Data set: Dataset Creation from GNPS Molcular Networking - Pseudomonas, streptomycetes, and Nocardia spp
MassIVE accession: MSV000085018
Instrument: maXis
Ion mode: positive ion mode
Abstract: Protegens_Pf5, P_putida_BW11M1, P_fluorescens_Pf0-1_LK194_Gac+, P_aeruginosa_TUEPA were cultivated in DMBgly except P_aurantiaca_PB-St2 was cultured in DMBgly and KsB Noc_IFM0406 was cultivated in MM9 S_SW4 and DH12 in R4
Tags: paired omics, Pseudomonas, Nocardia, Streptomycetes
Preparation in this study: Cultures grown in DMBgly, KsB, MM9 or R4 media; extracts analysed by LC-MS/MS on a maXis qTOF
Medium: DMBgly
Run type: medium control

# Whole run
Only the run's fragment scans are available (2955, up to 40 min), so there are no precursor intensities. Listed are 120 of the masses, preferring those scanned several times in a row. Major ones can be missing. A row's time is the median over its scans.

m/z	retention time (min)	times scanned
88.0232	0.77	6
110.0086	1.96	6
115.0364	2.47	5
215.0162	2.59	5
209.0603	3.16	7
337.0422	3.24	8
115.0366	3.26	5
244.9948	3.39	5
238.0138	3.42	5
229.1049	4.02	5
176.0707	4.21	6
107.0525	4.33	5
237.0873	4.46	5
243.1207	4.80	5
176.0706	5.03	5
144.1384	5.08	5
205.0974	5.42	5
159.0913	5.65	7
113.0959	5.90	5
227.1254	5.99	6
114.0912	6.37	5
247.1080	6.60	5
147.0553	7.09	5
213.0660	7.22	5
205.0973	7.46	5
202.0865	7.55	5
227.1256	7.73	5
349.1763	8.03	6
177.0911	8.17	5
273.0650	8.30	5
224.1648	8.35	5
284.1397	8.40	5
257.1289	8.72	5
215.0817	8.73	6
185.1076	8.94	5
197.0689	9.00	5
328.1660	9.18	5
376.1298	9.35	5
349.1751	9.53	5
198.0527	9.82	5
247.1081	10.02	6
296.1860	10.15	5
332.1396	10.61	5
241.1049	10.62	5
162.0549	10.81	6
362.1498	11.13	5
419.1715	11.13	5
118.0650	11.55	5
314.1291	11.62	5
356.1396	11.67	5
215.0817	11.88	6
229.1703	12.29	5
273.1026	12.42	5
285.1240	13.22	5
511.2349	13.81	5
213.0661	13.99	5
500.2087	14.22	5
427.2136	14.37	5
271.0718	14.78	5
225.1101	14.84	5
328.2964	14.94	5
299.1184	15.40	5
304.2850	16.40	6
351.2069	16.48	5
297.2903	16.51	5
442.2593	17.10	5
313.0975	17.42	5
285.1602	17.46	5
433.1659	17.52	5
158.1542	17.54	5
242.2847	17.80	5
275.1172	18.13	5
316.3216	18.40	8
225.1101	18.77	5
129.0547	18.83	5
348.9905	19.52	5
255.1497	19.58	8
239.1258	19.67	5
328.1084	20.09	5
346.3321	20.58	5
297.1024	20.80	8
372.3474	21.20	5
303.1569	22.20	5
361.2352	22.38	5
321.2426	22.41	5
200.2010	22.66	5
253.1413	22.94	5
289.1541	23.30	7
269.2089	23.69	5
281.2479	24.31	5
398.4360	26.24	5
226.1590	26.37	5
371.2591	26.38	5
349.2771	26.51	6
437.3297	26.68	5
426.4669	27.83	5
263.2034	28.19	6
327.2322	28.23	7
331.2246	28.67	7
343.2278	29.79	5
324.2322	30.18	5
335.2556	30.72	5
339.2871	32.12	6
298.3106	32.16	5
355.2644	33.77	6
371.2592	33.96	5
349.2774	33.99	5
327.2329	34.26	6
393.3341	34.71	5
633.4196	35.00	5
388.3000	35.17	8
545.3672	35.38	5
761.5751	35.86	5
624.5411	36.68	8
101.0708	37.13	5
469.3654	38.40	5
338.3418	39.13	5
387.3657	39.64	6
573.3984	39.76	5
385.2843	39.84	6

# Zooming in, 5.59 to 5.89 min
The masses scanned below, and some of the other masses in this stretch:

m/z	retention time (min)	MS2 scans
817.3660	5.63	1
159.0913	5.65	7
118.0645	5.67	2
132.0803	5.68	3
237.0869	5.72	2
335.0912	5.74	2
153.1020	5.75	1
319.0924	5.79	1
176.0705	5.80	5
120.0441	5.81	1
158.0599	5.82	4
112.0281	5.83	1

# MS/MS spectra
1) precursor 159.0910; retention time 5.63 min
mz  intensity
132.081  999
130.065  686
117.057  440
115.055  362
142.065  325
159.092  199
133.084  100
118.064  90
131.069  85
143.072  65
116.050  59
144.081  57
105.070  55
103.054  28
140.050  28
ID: Likely formula C10H10N2 ([M+H]+, ion C10H11N2+). (p = 0.94). Class: Indoles and derivatives.
Ranked candidates for C10H10N2 [M+H]+: 1,2,3,4-tetrahydropyrrolo[2,3-b]indole, c1ccc2c3c([nH]c2c1)NCC3 38%; 3-(aziridin-2-yl)-1H-indole, c1ccc2c(C3CN3)c[nH]c2c1 10%; 2-(1H-indol-3-yl)ethanimine, N=CCc1c[nH]c2ccccc12 6%; none of these 46%
Assigned peaks: 159.092 C10H11N2+ (precursor); 142.065 C10H8N+ (NH3 lost); 132.081 C9H10N+ (HCN lost); 130.065 C9H8N+ (CH3N lost); 117.057 C8H7N+•; 116.050 C8H6N+ (C2H5N lost); 115.055 C9H7+ (CH4N2 lost); 105.070 C8H9+ (C2H2N2 lost)

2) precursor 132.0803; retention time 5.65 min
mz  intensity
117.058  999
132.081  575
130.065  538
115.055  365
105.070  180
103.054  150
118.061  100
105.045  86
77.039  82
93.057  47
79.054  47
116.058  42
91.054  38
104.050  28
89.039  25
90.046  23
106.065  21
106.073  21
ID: Ion formula C9H10N+; adduct and structure open. Possibly formed in the source. (p = 1.00).
Assigned peaks: 132.081 C9H10N+ (precursor); 117.058 C8H7N+•; 115.055 C9H7+ (NH3 lost); 105.070 C8H9+ (HCN lost); 103.054 C8H7+ (CH3N lost); 79.054 C6H7+ (C3H3N lost); 77.039 C6H5+ (C3H5N lost)

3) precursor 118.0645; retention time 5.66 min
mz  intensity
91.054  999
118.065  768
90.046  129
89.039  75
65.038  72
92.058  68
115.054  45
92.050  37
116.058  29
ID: Ion formula C8H8N+; adduct and structure open. (p = 1.00).
Assigned peaks: 91.054 C7H7+ (HCN lost); 90.046 C7H6+•; 89.039 C7H5+ (CH3N lost); 65.038 C5H5+ (C3H3N lost)

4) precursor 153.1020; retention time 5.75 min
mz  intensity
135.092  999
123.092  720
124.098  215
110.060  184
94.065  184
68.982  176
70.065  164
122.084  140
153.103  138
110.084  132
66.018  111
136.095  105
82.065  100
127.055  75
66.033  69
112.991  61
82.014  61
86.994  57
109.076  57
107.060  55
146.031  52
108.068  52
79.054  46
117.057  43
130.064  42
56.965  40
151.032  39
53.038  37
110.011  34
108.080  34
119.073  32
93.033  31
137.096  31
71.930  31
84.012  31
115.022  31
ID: Best ion formula, uncertain: C8H13N2O+. (p = 0.89).
Assigned peaks: 153.103 C8H13N2O+ (precursor); 135.092 C8H11N2+ (H2O lost); 123.092 C7H11N2+ (CH2O lost); 122.084 C7H10N2+•; 110.060 C6H8NO+ (C2H5N lost); 109.076 C6H9N2+ (C2H4O lost); 107.060 C6H7N2+ (C2H6O lost); 94.065 C6H8N+ (C2H5NO lost); 82.065 C5H8N+ (C3H5NO lost); 79.054 C6H7+ (C2H6N2O lost); 70.065 C4H8N+ (C4H5NO lost); 66.033 C4H4N+ (C4H9NO lost)

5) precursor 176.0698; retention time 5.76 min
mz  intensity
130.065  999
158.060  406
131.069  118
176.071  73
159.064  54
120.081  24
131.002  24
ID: Likely formula C10H9NO2 ([M+H]+, ion C10H10NO2+). (p = 0.93).
Assigned peaks: 176.071 C10H10NO2+ (precursor); 158.060 C10H8NO+ (H2O lost); 130.065 C9H8N+ (CH2O2 lost)

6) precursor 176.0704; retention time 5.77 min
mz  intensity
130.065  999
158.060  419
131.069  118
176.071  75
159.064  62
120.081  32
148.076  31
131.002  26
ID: Likely formula C10H9NO2 ([M+H]+, ion C10H10NO2+). (p = 0.94).
Assigned peaks: 176.071 C10H10NO2+ (precursor); 158.060 C10H8NO+ (H2O lost); 130.065 C9H8N+ (CH2O2 lost)

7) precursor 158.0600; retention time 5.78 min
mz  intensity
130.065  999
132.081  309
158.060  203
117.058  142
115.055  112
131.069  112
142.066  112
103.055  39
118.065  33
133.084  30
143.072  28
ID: Elutes with scan 5, and together they fit one molecule, C10H9NO2, as [M+H]+ there and [M+H-H2O]+ here. That would make the ion C10H8NO+.
Ranked candidates for C10H9NO2 [M+H-H2O]+: Indole-3-acetic acid, O=C(O)Cc1c[nH]c2ccccc12 36%; 1H-indol-3-ylmethyl formate, O=COCc1c[nH]c2ccccc12 3%; none of these 61%
Assigned peaks: 158.060 C10H8NO+ (precursor); 130.065 C9H8N+ (CO lost); 117.058 C8H7N+•; 115.055 C9H7+ (HNCO lost)

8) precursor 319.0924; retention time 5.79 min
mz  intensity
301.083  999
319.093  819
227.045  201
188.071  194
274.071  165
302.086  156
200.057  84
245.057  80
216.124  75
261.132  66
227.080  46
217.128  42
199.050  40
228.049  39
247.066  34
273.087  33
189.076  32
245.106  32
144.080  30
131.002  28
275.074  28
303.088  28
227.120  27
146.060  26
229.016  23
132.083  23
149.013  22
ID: Likely formula C15H14N2O6 ([M+H]+, ion C15H15N2O6+). (p = 0.81).
Ranked candidates for C15H14N2O6 [M+H]+: CC(=O)c1c(O)oc(=O)c(C(C)=Nc2ccc(O)c(N)c2)c1O 19%; none of these 81%
Assigned peaks: 319.093 C15H15N2O6+ (precursor); 301.083 C15H13N2O5+ (H2O lost); 274.071 C14H12NO5+ (CH3NO lost); 245.057 C12H9N2O4+ (C3H6O2 lost); 227.045 C12H7N2O3+ (C3H8O3 lost); 199.050 C11H7N2O2+ (C4H8O4 lost); 188.071 C11H10NO2+ (C4H5NO4 lost)

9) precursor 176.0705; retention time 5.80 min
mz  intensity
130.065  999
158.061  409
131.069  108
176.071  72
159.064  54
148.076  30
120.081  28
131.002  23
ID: Likely formula C10H9NO2 ([M+H]+, ion C10H10NO2+). (p = 0.94).
Assigned peaks: 176.071 C10H10NO2+ (precursor); 158.061 C10H8NO+ (H2O lost); 130.065 C9H8N+ (CH2O2 lost)

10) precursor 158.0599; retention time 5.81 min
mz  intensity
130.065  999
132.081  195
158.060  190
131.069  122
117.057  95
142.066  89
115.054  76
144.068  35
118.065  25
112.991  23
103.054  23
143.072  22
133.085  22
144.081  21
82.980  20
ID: Elutes with scan 5, and the two masses fit one molecule, C10H9NO2, as [M+H]+ there and [M+H-H2O]+ here. The ion is then C10H8NO+.
Ranked candidates for C10H9NO2 [M+H-H2O]+: Indole-3-acetic acid, O=C(O)Cc1c[nH]c2ccccc12 36%; 1H-indol-3-ylmethyl formate, O=COCc1c[nH]c2ccccc12 3%; none of these 61%
Assigned peaks: 158.060 C10H8NO+ (precursor); 130.065 C9H8N+ (CO lost); 115.054 C9H7+ (HNCO lost)

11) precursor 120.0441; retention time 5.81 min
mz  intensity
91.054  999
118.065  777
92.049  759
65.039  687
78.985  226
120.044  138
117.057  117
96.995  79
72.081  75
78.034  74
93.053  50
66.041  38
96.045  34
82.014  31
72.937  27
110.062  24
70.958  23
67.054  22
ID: Likely formula C7H5NO ([M+H]+, ion C7H6NO+). Much of the strong signal is not assigned to this ion.

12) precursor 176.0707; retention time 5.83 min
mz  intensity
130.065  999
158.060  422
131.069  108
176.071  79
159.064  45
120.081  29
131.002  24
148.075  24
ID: Likely formula C10H9NO2 ([M+H]+, ion C10H10NO2+). (p = 0.94).
Assigned peaks: 176.071 C10H10NO2+ (precursor); 158.060 C10H8NO+ (H2O lost); 130.065 C9H8N+ (CH2O2 lost)

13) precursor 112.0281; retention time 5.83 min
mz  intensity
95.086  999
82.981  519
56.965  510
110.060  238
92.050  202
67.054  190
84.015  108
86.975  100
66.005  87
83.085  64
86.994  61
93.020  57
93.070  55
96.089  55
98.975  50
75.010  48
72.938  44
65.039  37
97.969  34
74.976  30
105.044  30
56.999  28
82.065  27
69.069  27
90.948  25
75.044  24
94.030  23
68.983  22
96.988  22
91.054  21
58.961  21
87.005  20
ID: No formula scored well. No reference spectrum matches.

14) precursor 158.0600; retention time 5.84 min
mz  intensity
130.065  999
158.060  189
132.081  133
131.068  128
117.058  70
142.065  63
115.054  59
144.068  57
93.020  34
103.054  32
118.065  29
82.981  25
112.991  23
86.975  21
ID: Elutes with scan 5, and the two masses fit one molecule, C10H9NO2, as [M+H]+ there and [M+H-H2O]+ here. So this ion is probably C10H8NO+.
Assigned peaks: 158.060 C10H8NO+ (precursor); 130.065 C9H8N+ (CO lost); 115.054 C9H7+ (HNCO lost)

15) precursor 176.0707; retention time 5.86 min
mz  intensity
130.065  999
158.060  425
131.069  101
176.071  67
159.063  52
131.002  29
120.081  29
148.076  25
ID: Likely formula C10H9NO2 ([M+H]+, ion C10H10NO2+). (p = 0.94).
Assigned peaks: 176.071 C10H10NO2+ (precursor); 158.060 C10H8NO+ (H2O lost); 130.065 C9H8N+ (CH2O2 lost)

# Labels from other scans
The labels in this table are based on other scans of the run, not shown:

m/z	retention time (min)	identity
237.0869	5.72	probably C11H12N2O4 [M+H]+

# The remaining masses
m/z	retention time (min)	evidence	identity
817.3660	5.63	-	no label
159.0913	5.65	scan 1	probably C10H10N2 [M+H]+
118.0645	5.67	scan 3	C8H8N+
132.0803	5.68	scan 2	C9H10N+
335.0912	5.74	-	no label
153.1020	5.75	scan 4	tentatively C8H13N2O+
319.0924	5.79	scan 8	probably C15H14N2O6 [M+H]+
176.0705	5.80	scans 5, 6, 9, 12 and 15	probably C10H9NO2 [M+H]+
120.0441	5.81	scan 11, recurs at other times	probably C7H5NO [M+H]+ (the spectrum may be mixed) (perhaps background, or a peak's tail)
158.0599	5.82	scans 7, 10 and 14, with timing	probably [M+H-H2O]+ of the molecule that gives 176.0705 (C10H9NO2)
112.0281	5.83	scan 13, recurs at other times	no label (perhaps background, or a peak's tail)

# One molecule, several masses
- At 5.80 min, 2 masses probably come from one molecule, C10H9NO2: 176.0705 [M+H]+ and 158.0599 [M+H-H2O]+.